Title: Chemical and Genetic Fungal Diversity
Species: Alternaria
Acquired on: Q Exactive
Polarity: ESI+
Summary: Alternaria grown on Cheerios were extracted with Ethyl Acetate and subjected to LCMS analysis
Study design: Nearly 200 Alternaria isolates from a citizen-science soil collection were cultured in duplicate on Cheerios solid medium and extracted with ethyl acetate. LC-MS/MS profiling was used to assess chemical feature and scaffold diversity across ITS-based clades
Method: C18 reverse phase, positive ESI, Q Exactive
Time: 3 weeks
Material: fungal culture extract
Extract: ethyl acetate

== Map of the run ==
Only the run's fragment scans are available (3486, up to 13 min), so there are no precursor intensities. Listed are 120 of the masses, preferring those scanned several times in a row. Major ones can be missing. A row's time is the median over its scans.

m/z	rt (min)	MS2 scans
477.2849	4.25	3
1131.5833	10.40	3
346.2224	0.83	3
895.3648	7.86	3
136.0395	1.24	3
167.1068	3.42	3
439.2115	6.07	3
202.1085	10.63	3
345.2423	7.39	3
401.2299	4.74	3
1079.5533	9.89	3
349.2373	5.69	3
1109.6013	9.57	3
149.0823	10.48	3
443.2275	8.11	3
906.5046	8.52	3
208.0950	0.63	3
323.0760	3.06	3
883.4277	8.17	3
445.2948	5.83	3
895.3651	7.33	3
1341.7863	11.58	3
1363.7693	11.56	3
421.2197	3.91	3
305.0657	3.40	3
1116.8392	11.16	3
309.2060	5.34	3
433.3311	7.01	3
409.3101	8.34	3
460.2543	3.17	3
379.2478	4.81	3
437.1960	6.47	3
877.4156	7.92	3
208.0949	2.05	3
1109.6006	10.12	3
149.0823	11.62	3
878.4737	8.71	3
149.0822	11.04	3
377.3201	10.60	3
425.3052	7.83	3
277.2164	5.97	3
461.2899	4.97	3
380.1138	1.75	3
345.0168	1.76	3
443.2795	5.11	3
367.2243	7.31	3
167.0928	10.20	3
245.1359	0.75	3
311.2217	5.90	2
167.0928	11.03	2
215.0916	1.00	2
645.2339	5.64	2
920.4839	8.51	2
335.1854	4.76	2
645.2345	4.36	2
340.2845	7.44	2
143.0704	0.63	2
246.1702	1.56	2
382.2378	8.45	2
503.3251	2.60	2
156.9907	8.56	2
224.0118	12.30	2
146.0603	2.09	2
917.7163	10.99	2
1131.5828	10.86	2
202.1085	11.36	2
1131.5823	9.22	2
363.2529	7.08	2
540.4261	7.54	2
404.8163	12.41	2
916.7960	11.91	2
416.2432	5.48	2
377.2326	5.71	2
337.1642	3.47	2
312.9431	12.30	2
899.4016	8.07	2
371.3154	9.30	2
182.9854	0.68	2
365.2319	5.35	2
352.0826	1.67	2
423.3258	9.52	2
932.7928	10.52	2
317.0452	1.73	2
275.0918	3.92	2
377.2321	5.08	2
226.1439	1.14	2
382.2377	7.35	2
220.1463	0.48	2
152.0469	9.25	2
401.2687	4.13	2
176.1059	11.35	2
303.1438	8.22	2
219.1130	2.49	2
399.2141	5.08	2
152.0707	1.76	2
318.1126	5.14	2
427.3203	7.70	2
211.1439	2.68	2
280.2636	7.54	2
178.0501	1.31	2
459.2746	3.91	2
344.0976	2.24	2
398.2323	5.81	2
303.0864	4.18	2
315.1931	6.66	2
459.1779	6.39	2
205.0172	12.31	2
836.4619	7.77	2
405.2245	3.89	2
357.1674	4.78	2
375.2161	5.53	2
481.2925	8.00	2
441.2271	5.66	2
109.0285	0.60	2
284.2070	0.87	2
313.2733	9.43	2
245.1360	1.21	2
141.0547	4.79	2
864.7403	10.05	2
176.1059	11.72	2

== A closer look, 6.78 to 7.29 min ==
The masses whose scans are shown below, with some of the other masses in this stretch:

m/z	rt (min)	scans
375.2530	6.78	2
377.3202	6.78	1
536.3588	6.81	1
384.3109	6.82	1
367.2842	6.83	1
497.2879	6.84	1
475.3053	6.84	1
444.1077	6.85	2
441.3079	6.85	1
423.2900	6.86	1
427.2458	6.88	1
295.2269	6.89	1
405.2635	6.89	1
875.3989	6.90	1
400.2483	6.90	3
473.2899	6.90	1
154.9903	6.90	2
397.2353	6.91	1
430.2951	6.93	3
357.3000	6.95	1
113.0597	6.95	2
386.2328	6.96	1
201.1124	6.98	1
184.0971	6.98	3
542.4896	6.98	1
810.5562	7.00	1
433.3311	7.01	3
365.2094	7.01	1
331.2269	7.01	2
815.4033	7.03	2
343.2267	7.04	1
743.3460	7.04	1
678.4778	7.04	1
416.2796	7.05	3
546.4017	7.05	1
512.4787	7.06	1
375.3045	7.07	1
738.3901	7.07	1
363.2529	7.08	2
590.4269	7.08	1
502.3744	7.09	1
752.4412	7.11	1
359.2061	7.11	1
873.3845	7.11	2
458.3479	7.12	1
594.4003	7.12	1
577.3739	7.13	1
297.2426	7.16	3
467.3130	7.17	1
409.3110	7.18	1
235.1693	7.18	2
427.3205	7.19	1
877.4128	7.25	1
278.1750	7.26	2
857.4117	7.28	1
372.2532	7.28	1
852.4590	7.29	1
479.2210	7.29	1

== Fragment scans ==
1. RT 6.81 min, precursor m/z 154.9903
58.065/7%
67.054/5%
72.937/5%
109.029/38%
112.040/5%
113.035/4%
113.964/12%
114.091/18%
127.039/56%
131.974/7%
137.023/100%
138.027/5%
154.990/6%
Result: Likely iron adduct ion: FeC4H7N2O+. A better scan would help confirm this. Estimated probability 0.91.

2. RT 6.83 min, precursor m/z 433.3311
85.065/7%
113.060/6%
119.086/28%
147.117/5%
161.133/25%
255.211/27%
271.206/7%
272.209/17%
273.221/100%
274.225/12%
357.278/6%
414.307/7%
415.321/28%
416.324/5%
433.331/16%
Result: Tentatively Barbourgenin, CC1C2C(CC3C4CCC5CC(O)CCC5(C)C4CCC32C)OC12CCC(CO)CO2 or a related isomer (C27H44O4, [M+H]+). Estimated probability 0.51.
Peak assignments: 85.065: C5H9O+ | 113.060: C6H9O2+ | 119.086: C9H11+ | 147.117: C11H15+ | 161.133: C12H17+ | 255.211: C19H27+ | 271.206: C19H27O+ | 273.221: C19H29O+ | 357.278: C24H37O2+ | 415.321: C27H43O3+ | 433.331: C27H45O4+ precursor

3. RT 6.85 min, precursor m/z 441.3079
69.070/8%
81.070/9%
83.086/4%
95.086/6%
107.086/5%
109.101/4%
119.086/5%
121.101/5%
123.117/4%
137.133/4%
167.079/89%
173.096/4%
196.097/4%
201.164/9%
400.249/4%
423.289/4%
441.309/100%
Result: Tentative composition C22H41N4O5+. The call may need more than this one scan. Estimated probability 0.54.
Peak assignments: 69.070: C5H9+ | 81.070: C6H9+ | 83.086: C6H11+ | 95.086: C7H11+ | 107.086: C8H11+ | 109.101: C8H13+ | 119.086: C9H11+ | 121.101: C9H13+ | 123.117: C9H15+ | 137.133: C10H17+ | 173.096: C12H13O+ | 196.097: C10H14NO3+ | 201.164: C15H21+ | 441.309: C22H41N4O5+ precursor

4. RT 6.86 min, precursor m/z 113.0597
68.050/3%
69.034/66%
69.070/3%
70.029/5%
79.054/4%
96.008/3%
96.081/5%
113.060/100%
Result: Composition C6H9O2+; not identified further. Estimated probability 1.00.
Peak assignments: 69.034: C4H5O+ | 69.070: C5H9+ | 113.060: C6H9O2+ precursor
Candidates for C6H10O3 [M+H-H2O]+, with the chance of each: (Hydroxyethyl)methacrylate, C=C(C)C(=O)OCCO: 39% | none of these: 61%

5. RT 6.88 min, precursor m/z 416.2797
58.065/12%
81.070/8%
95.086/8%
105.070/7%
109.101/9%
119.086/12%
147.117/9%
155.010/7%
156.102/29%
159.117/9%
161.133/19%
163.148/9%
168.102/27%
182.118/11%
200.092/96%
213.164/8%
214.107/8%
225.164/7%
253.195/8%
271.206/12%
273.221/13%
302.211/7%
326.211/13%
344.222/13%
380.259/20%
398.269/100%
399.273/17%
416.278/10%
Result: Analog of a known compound (CCC(C)c1c(O)c(C(=O)C2C3C(C)CC(C)CC3C=CC2C2(C)OC2C)c(O)n1C); mass difference -14.0157, -CH2. Ion C25H38NO4+, neutral C25H37NO4. Most simply one CH2 fewer (demethylated form or lower homolog), position undetermined. The link is tentative.
Peak assignments: 81.070: C6H9+ | 95.086: C7H11+ | 105.070: C8H9+ | 109.101: C8H13+ | 119.086: C9H11+ | 147.117: C11H15+ | 156.102: C8H14NO2+ | 159.117: C12H15+ | 161.133: C12H17+ | 163.148: C12H19+ | 168.102: C9H14NO2+ | 182.118: C10H16NO2+ | 200.092: C9H14NO4+ | 213.164: C16H21+ | 214.107: C10H16NO4+ | 225.164: C17H21+ | 302.211: C19H28NO2+ | 326.211: C21H28NO2+ | 344.222: C21H30NO3+ | 380.259: C25H34NO2+ | 398.269: C25H36NO3+ | 416.278: C25H38NO4+ precursor

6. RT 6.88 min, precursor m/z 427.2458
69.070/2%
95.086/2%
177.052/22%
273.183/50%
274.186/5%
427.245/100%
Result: Ion C24H36NaO5+, likely [M+Na]+ of C24H36O5; structure open. Estimated probability 0.90.
Peak assignments: 69.070: C5H9+ | 95.086: C7H11+ | 177.052: C8H10NaO3+ | 273.183: C16H26NaO2+ | 427.245: C24H36NaO5+ precursor

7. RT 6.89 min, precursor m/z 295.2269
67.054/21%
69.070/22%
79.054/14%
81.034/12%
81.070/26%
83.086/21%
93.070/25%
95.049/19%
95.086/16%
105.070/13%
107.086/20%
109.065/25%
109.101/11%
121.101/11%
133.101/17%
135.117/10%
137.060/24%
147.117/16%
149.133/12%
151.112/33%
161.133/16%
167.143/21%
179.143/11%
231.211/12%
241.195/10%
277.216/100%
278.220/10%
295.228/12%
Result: Ion C18H31O3+, likely [M+H]+ of C18H30O3; structure open. Estimated probability 0.87.
Peak assignments: 67.054: C5H7+ | 69.070: C5H9+ | 79.054: C6H7+ | 81.034: C5H5O+ | 81.070: C6H9+ | 83.086: C6H11+ | 93.070: C7H9+ | 95.049: C6H7O+ | 95.086: C7H11+ | 105.070: C8H9+ | 107.086: C8H11+ | 109.065: C7H9O+ | 109.101: C8H13+ | 121.101: C9H13+ | 133.101: C10H13+ | 135.117: C10H15+ | 137.060: C8H9O2+ | 147.117: C11H15+ | 149.133: C11H17+ | 151.112: C10H15O+ | 161.133: C12H17+ | 167.143: C11H19O+ | 179.143: C12H19O+ | 231.211: C17H27+ | 241.195: C18H25+ | 277.216: C18H29O2+ | 295.228: C18H31O3+ precursor

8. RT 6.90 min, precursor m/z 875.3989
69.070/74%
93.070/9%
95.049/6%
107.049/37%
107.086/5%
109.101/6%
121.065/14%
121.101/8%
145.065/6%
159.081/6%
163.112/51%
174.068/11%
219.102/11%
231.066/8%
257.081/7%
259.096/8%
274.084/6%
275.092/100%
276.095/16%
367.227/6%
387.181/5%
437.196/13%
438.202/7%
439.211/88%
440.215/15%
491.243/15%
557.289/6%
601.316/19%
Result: Small ions: 163.112 C11H15O+, 121.101 C9H13+, 121.065 C8H9O+, 109.101 C8H13+, 107.086 C8H11+, 107.049 C7H7O+, 95.049 C6H7O+, 93.070 C7H9+, 69.070 C5H9+.

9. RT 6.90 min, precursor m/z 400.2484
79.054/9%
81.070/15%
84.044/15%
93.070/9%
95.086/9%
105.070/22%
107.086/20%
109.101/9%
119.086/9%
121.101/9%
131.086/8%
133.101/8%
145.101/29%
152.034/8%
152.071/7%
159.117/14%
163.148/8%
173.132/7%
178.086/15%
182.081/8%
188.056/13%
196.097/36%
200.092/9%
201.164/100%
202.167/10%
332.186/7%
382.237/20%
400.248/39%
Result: [M+H]+ of C24H33NO4. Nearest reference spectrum Altersetin, CC=CC=CC1C=CC2CC(C)CCC2C1(C)C(O)=C1C(=O)C(C(C)O)N=C1O; the fit is partial, so an isomer is as likely. Ambiguous: CC=CC=CC1C=CC2CC(C)CCC2C1(C)C(=O)c1c(O)[nH]c(C(C)O)c1O fits too.
Peak assignments: 79.054: C6H7+ | 81.070: C6H9+ | 84.044: C4H6NO+ | 93.070: C7H9+ | 95.086: C7H11+ | 105.070: C8H9+ | 107.086: C8H11+ | 109.101: C8H13+ | 119.086: C9H11+ | 121.101: C9H13+ | 131.086: C10H11+ | 133.101: C10H13+ | 145.101: C11H13+ | 152.034: C7H6NO3+ | 152.071: C8H10NO2+ | 159.117: C12H15+ | 163.148: C12H19+ | 173.132: C13H17+ | 178.086: C10H12NO2+ | 182.081: C9H12NO3+ | 196.097: C10H14NO3+ | 201.164: C15H21+ | 332.186: C19H26NO4+ | 382.237: C24H32NO3+ | 400.248: C24H34NO4+ precursor

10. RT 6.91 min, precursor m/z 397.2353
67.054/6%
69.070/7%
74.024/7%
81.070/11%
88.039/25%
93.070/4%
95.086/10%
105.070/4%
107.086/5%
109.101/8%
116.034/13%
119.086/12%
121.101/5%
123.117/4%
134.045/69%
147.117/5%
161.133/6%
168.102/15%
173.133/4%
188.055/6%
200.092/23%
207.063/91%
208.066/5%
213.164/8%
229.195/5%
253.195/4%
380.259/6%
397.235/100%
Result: Ion C23H34NaO4+, likely [M+Na]+ of C23H34O4; structure open.

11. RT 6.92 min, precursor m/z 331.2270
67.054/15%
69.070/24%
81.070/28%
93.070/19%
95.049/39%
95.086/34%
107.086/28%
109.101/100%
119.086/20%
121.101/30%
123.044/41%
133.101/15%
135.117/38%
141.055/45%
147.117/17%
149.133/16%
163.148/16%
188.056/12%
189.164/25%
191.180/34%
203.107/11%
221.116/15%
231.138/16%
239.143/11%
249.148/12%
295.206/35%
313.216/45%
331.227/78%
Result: Ion C21H31O3+, likely [M+H]+ of C21H30O3; structure open. Estimated probability 0.89.
Peak assignments: 67.054: C5H7+ | 69.070: C5H9+ | 81.070: C6H9+ | 93.070: C7H9+ | 95.049: C6H7O+ | 95.086: C7H11+ | 107.086: C8H11+ | 109.101: C8H13+ | 119.086: C9H11+ | 121.101: C9H13+ | 123.044: C7H7O2+ | 133.101: C10H13+ | 135.117: C10H15+ | 141.055: C7H9O3+ | 147.117: C11H15+ | 149.133: C11H17+ | 163.148: C12H19+ | 189.164: C14H21+ | 191.180: C14H23+ | 203.107: C13H15O2+ | 231.138: C15H19O2+ | 249.148: C15H21O3+ | 295.206: C21H27O+ | 313.216: C21H29O2+ | 331.227: C21H31O3+ precursor

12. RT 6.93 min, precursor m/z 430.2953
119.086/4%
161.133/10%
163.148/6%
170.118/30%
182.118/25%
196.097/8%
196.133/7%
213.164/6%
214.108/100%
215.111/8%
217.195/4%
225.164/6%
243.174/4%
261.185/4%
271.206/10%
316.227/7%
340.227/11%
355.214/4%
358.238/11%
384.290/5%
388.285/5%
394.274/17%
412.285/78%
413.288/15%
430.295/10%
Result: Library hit: Oc1c(C(=O)C2C3C(C)CC(C)CC3C=CC2C2(C)OC2C)c(O)n(C)c1C(C)CC; C26H39NO4; [M+H]+.
Peak assignments: 119.086: C9H11+ | 161.133: C12H17+ | 163.148: C12H19+ | 170.118: C9H16NO2+ (piece *c1c(O)c(C(C)CC)n(C)c1O) | 182.118: C10H16NO2+ | 196.097: C10H14NO3+ (piece *C(=O)c1c(O)c(C(C)CC)n(C)c1O) | 196.133: C11H18NO2+ | 213.164: C16H21+ | 214.108: C10H16NO4+ | 217.195: C16H25+ | 225.164: C17H21+ | 243.174: C17H23O+ | 261.185: C17H25O2+ (piece *C(=O)C1C2C(C)CC(C)CC2C=CC1C1(C)OC1C) | 316.227: C20H30NO2+ | 340.227: C22H30NO2+ | 358.238: C22H32NO3+ (piece *C1C=CC2CC(C)CC(C)C2C1C(=O)c1c(O)c(C(C)CC)n(C)c1O) | 384.290: C25H38NO2+ | 388.285: C24H38NO3+ | 394.274: C26H36NO2+ | 412.285: C26H38NO3+ | 430.295: C26H40NO4+ precursor

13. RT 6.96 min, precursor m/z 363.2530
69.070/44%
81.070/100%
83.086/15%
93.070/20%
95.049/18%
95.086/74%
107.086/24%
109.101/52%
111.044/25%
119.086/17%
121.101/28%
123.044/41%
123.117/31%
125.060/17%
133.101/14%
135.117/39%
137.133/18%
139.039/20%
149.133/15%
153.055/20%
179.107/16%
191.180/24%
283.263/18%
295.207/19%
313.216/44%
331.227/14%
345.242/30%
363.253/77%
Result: Composition C22H35O4+; not identified further. Estimated probability 1.00.
Peak assignments: 69.070: C5H9+ | 81.070: C6H9+ | 83.086: C6H11+ | 93.070: C7H9+ | 95.049: C6H7O+ | 95.086: C7H11+ | 107.086: C8H11+ | 109.101: C8H13+ | 111.044: C6H7O2+ | 119.086: C9H11+ | 121.101: C9H13+ | 123.044: C7H7O2+ | 123.117: C9H15+ | 125.060: C7H9O2+ | 133.101: C10H13+ | 135.117: C10H15+ | 137.133: C10H17+ | 139.039: C7H7O3+ | 149.133: C11H17+ | 153.055: C8H9O3+ | 179.107: C11H15O2+ | 191.180: C14H23+ | 295.207: C21H27O+ | 313.216: C21H29O2+ | 331.227: C21H31O3+ | 345.242: C22H33O3+ | 363.253: C22H35O4+ precursor

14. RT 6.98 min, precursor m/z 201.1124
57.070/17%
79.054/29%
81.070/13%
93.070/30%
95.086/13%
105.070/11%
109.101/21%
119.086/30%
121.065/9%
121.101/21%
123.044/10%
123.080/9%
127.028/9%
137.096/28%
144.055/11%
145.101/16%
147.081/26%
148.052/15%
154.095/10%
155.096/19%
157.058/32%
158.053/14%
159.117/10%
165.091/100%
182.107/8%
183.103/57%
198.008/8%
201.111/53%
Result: Ion C10H17O4+, likely [M+H]+ of C10H16O4; structure open. Estimated probability 0.94.
Peak assignments: 57.070: C4H9+ | 79.054: C6H7+ | 81.070: C6H9+ | 93.070: C7H9+ | 95.086: C7H11+ | 105.070: C8H9+ | 109.101: C8H13+ | 119.086: C9H11+ | 121.065: C8H9O+ | 121.101: C9H13+ | 123.044: C7H7O2+ | 123.080: C8H11O+ | 137.096: C9H13O+ | 147.081: C10H11O+ | 165.091: C10H13O2+ | 201.111: C10H17O4+ precursor

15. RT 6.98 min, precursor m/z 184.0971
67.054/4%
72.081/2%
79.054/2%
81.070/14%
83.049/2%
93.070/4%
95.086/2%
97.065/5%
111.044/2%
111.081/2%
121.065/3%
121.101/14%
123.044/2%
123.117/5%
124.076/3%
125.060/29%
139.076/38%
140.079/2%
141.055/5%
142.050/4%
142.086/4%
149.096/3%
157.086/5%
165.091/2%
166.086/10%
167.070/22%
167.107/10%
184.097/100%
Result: Ion C9H14NO3+, likely [M+H]+ of C9H13NO3; structure open. Estimated probability 0.93.
Peak assignments: 67.054: C5H7+ | 72.081: C4H10N+ | 79.054: C6H7+ | 81.070: C6H9+ | 83.049: C5H7O+ | 93.070: C7H9+ | 95.086: C7H11+ | 97.065: C6H9O+ | 111.044: C6H7O2+ | 111.081: C7H11O+ | 121.065: C8H9O+ | 123.044: C7H7O2+ | 124.076: C7H10NO+ | 125.060: C7H9O2+ | 139.076: C8H11O2+ | 141.055: C7H9O3+ | 142.050: C6H8NO3+ | 142.086: C7H12NO2+ | 157.086: C8H13O3+ | 166.086: C9H12NO2+ | 167.070: C9H11O3+ | 184.097: C9H14NO3+ precursor
Candidates for C9H13NO3 [M+H]+, with the chance of each: 3-Aipta, CC(=O)C1=C(O)C(C(C)C)NC1=O: 20% | none of these: 80%

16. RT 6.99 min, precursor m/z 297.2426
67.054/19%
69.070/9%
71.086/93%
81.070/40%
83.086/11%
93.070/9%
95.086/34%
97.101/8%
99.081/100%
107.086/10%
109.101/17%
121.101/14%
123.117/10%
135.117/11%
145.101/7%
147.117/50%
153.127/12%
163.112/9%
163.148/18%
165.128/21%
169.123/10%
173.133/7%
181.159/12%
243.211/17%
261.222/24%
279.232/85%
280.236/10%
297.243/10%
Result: Composition C18H33O3+; not identified further. Estimated probability 1.00.
Peak assignments: 67.054: C5H7+ | 69.070: C5H9+ | 71.086: C5H11+ | 81.070: C6H9+ | 83.086: C6H11+ | 93.070: C7H9+ | 95.086: C7H11+ | 97.101: C7H13+ | 99.081: C6H11O+ | 107.086: C8H11+ | 109.101: C8H13+ | 121.101: C9H13+ | 123.117: C9H15+ | 135.117: C10H15+ | 145.101: C11H13+ | 147.117: C11H15+ | 153.127: C10H17O+ | 163.112: C11H15O+ | 163.148: C12H19+ | 165.128: C11H17O+ | 169.123: C10H17O2+ | 181.159: C12H21O+ | 243.211: C18H27+ | 261.222: C18H29O+ | 279.232: C18H31O2+ | 297.243: C18H33O3+ precursor

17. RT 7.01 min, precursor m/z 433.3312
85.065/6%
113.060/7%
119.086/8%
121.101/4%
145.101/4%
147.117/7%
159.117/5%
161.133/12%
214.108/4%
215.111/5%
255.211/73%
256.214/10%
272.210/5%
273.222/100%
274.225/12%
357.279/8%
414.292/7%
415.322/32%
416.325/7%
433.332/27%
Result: Composition C27H45O4+; not identified further. Estimated probability 1.00.
Peak assignments: 85.065: C5H9O+ | 113.060: C6H9O2+ | 119.086: C9H11+ | 121.101: C9H13+ | 145.101: C11H13+ | 147.117: C11H15+ | 159.117: C12H15+ | 161.133: C12H17+ | 255.211: C19H27+ | 273.222: C19H29O+ | 357.279: C24H37O2+ | 415.322: C27H43O3+ | 433.332: C27H45O4+ precursor

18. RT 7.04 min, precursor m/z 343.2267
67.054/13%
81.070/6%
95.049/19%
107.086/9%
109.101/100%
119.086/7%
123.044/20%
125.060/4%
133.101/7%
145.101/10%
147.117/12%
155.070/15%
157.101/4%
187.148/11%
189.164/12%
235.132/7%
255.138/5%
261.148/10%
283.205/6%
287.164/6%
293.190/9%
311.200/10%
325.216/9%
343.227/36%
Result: Composition C22H31O3+; not identified further. Estimated probability 1.00. Likely class: Prenol lipids.
Peak assignments: 67.054: C5H7+ | 81.070: C6H9+ | 95.049: C6H7O+ | 107.086: C8H11+ | 109.101: C8H13+ | 119.086: C9H11+ | 123.044: C7H7O2+ | 125.060: C7H9O2+ | 133.101: C10H13+ | 145.101: C11H13+ | 147.117: C11H15+ | 155.070: C8H11O3+ | 157.101: C12H13+ | 187.148: C14H19+ | 189.164: C14H21+ | 235.132: C14H19O3+ | 255.138: C17H19O2+ | 261.148: C16H21O3+ | 283.205: C20H27O+ | 287.164: C18H23O3+ | 293.190: C21H25O+ | 311.200: C21H27O2+ | 325.216: C22H29O2+ | 343.227: C22H31O3+ precursor

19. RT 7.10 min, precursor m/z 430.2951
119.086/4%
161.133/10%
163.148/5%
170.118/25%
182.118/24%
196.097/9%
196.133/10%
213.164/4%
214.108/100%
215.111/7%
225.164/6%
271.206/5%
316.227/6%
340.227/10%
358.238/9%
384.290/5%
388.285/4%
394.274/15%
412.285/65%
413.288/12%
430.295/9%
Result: [M+H]+ of C26H39NO4; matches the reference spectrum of C12C(C)CC(C)CC1C=CC(C1(C)OC1C)C2C(=O)c1c(O)c(C(C)CC)n(C)c1O.
Peak assignments: 119.086: C9H11+ | 161.133: C12H17+ | 163.148: C12H19+ | 170.118: C9H16NO2+ (piece *c1c(O)c(C(C)CC)n(C)c1O) | 182.118: C10H16NO2+ | 196.097: C10H14NO3+ (piece *C(=O)c1c(O)c(C(C)CC)n(C)c1O) | 196.133: C11H18NO2+ | 213.164: C16H21+ | 214.108: C10H16NO4+ | 225.164: C17H21+ | 316.227: C20H30NO2+ | 340.227: C22H30NO2+ | 358.238: C22H32NO3+ (piece *C1C=CC2CC(C)CC(C)C2C1C(=O)c1c(O)c(C(C)CC)n(C)c1O) | 384.290: C25H38NO2+ | 388.285: C24H38NO3+ | 394.274: C26H36NO2+ | 412.285: C26H38NO3+ | 430.295: C26H40NO4+ precursor

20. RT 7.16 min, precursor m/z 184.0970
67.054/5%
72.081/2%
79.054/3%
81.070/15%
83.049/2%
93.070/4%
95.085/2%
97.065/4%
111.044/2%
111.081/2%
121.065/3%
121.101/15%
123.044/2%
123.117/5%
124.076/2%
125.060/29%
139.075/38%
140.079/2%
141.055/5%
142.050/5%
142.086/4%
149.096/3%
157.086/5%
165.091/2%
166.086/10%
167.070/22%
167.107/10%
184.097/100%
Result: Ion C9H14NO3+, likely [M+H]+ of C9H13NO3; structure open. Estimated probability 0.93.
Peak assignments: 67.054: C5H7+ | 72.081: C4H10N+ | 79.054: C6H7+ | 81.070: C6H9+ | 83.049: C5H7O+ | 93.070: C7H9+ | 95.085: C7H11+ | 97.065: C6H9O+ | 111.044: C6H7O2+ | 111.081: C7H11O+ | 121.065: C8H9O+ | 123.044: C7H7O2+ | 124.076: C7H10NO+ | 125.060: C7H9O2+ | 139.075: C8H11O2+ | 141.055: C7H9O3+ | 142.050: C6H8NO3+ | 142.086: C7H12NO2+ | 157.086: C8H13O3+ | 166.086: C9H12NO2+ | 167.070: C9H11O3+ | 184.097: C9H14NO3+ precursor
Candidates for C9H13NO3 [M+H]+, with the chance of each: 3-Aipta, CC(=O)C1=C(O)C(C(C)C)NC1=O: 20% | none of these: 80%

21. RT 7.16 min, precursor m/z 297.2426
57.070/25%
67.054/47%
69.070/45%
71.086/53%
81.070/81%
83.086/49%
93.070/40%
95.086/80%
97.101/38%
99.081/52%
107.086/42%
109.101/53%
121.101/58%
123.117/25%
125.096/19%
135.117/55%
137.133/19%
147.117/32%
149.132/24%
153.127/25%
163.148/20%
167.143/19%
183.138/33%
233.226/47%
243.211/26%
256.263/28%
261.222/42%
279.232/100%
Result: Composition C18H33O3+; not identified further. Estimated probability 1.00.
Peak assignments: 57.070: C4H9+ | 67.054: C5H7+ | 69.070: C5H9+ | 71.086: C5H11+ | 81.070: C6H9+ | 83.086: C6H11+ | 93.070: C7H9+ | 95.086: C7H11+ | 97.101: C7H13+ | 99.081: C6H11O+ | 107.086: C8H11+ | 109.101: C8H13+ | 121.101: C9H13+ | 123.117: C9H15+ | 125.096: C8H13O+ | 135.117: C10H15+ | 137.133: C10H17+ | 147.117: C11H15+ | 149.132: C11H17+ | 153.127: C10H17O+ | 163.148: C12H19+ | 167.143: C11H19O+ | 183.138: C11H19O2+ | 233.226: C17H29+ | 243.211: C18H27+ | 261.222: C18H29O+ | 279.232: C18H31O2+

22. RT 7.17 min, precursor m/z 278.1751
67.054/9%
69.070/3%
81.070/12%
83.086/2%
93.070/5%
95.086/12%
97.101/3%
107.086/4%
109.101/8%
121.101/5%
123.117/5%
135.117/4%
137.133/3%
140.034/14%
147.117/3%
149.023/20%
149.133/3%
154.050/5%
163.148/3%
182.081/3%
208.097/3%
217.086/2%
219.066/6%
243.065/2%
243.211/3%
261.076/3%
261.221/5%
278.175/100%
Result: Ion C16H24NO3+, likely [M+H]+ of C16H23NO3; structure open. Estimated probability 0.99.
Peak assignments: 67.054: C5H7+ | 69.070: C5H9+ | 81.070: C6H9+ | 83.086: C6H11+ | 93.070: C7H9+ | 95.086: C7H11+ | 97.101: C7H13+ | 107.086: C8H11+ | 109.101: C8H13+ | 121.101: C9H13+ | 123.117: C9H15+ | 135.117: C10H15+ | 137.133: C10H17+ | 140.034: C6H6NO3+ | 147.117: C11H15+ | 149.023: C8H5O3+ | 149.133: C11H17+ | 154.050: C7H8NO3+ | 163.148: C12H19+ | 182.081: C9H12NO3+ | 208.097: C11H14NO3+ | 278.175: C16H24NO3+ precursor
Candidates for C16H23NO3 [M+H]+, with the chance of each: Cordypyridone B, C=CC1(C)CC(C)CC(C)C1c1c(O)ccn(O)c1=O: 18% | CC1CC(C)C2c3c(ccn(O)c3=O)OC(C)C2(C)C1: 8% | Asperpyridone A, COn1ccc2c(c1=O)C1C(C)CC(C)CC1C(C)O2: 4% | Hypocrellutin A, CC1CC(C)C2c3c(ccn(O)c3=O)OC(C)(C1)C2C: 4% | Methyl pyridoxatin, C=CC1CC(C)CC(C)C1c1c(O)ccn(OC)c1=O: 3% | none of these: 63%

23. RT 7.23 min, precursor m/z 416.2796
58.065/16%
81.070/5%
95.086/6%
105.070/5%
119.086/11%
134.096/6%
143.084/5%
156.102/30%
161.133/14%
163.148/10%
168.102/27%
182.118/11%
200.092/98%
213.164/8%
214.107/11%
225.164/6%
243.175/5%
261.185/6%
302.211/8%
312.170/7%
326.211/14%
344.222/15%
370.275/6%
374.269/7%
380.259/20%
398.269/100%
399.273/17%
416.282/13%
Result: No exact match. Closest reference: a known compound, CCC(C)c1c(O)c(C(=O)C2C3C(C)CC(C)CC3C=CC2C2(C)OC2C)c(O)n1C ([M+H]+ 430.2952), shifted by -14.0157 (-CH2). So [M+H]+ of C25H37NO4. Most simply one CH2 fewer (demethylated form or lower homolog), position undetermined. The link is tentative.
Peak assignments: 81.070: C6H9+ | 95.086: C7H11+ | 105.070: C8H9+ | 119.086: C9H11+ | 156.102: C8H14NO2+ | 161.133: C12H17+ | 163.148: C12H19+ | 168.102: C9H14NO2+ | 182.118: C10H16NO2+ | 200.092: C9H14NO4+ | 213.164: C16H21+ | 214.107: C10H16NO4+ | 225.164: C17H21+ | 243.175: C17H23O+ | 261.185: C17H25O2+ | 302.211: C19H28NO2+ | 326.211: C21H28NO2+ | 344.222: C21H30NO3+ | 370.275: C24H36NO2+ | 374.269: C23H36NO3+ | 380.259: C25H34NO2+ | 398.269: C25H36NO3+ | 416.282: C25H38NO4+ precursor

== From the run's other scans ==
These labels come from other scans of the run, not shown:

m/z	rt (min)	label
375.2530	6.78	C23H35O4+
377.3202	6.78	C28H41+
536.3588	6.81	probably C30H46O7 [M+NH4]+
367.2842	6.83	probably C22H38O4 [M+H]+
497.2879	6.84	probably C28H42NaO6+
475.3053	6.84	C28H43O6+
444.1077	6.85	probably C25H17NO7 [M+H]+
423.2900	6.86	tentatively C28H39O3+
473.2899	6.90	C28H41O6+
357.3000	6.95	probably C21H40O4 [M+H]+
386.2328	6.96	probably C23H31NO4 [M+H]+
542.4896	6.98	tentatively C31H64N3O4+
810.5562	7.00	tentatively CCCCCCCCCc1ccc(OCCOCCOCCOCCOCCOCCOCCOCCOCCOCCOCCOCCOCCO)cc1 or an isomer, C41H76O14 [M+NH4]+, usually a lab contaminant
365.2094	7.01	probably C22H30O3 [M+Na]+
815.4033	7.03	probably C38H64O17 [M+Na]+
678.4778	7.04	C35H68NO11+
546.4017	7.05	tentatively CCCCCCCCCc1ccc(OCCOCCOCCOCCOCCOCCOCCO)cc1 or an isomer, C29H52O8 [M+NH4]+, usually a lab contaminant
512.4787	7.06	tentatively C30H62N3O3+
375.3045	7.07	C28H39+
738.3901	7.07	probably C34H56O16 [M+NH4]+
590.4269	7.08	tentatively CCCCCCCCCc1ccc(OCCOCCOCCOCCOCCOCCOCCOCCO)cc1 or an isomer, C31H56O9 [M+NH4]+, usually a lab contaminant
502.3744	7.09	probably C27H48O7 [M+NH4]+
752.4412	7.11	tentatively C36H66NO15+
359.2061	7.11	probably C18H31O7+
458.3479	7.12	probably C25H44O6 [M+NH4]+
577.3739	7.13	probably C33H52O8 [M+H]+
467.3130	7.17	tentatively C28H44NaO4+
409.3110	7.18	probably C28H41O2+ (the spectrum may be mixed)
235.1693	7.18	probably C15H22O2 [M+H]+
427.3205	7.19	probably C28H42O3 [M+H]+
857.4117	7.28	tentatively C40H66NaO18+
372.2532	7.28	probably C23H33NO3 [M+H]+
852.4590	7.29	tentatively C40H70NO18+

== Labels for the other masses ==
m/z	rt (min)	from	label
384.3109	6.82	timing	probably [M+NH4]+ of the molecule that gives 367.2842 (C22H38O4)
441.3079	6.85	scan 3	tentatively C22H41N4O5+
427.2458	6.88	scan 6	probably C24H36O5 [M+Na]+
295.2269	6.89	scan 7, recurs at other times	probably C18H30O3 [M+H]+ (perhaps background, or a peak's tail)
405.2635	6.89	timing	probably [M+H]+ of the molecule that gives 427.2458 (C24H36O5)
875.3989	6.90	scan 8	no label
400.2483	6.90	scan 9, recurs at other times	tentatively Altersetin or an isomer, C24H33NO4 [M+H]+ (perhaps background, or a peak's tail)
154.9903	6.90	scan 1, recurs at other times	probably an iron adduct ion (perhaps background, or a peak's tail)
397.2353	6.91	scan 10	probably C23H34O4 [M+Na]+
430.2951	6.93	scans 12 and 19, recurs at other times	putatively CCC(C)c1c(O)c(C(=O)C2C3C(C)CC(C)CC3C=CC2C2(C)OC2C)c(O)n1C, C26H39NO4 [M+H]+ (perhaps background, or a peak's tail)
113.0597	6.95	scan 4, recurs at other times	C6H9O2+ (perhaps background, or a peak's tail)
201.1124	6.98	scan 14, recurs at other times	probably C10H16O4 [M+H]+ (perhaps background, or a peak's tail)
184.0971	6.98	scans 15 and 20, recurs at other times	probably C9H13NO3 [M+H]+ (perhaps background, or a peak's tail)
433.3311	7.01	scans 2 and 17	tentatively Barbourgenin or an isomer, C27H44O4 [M+H]+
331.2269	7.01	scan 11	probably C21H30O3 [M+H]+
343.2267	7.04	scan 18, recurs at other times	C22H31O3+ (perhaps background, or a peak's tail)
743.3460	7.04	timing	probably [M+Na]+ of the molecule that gives 738.3901 (C34H56O16)
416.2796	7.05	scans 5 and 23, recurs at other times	probably C25H37NO4 [M+H]+ (perhaps background, or a peak's tail)
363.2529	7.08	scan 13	C22H35O4+
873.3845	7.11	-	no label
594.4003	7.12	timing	probably [M+NH4]+ of the molecule that gives 577.3739 (C33H52O8)
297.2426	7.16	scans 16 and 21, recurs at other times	C18H33O3+ (perhaps background, or a peak's tail)
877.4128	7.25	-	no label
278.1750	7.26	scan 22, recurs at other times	probably C16H23NO3 [M+H]+ (perhaps background, or a peak's tail)
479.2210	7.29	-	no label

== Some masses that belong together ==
- At 6.83 min, 2 masses probably come from one molecule, C22H38O4: 367.2842 [M+H]+ and 384.3109 [M+NH4]+.
- At 6.88 min, 2 masses probably come from one molecule, C24H36O5: 427.2458 [M+Na]+ and 405.2635 [M+H]+.
- At 7.07 min, 2 masses probably come from one molecule, C34H56O16: 738.3901 [M+NH4]+ and 743.3460 [M+Na]+.
- At 7.13 min, 2 masses probably come from one molecule, C33H52O8: 577.3739 [M+H]+ and 594.4003 [M+NH4]+.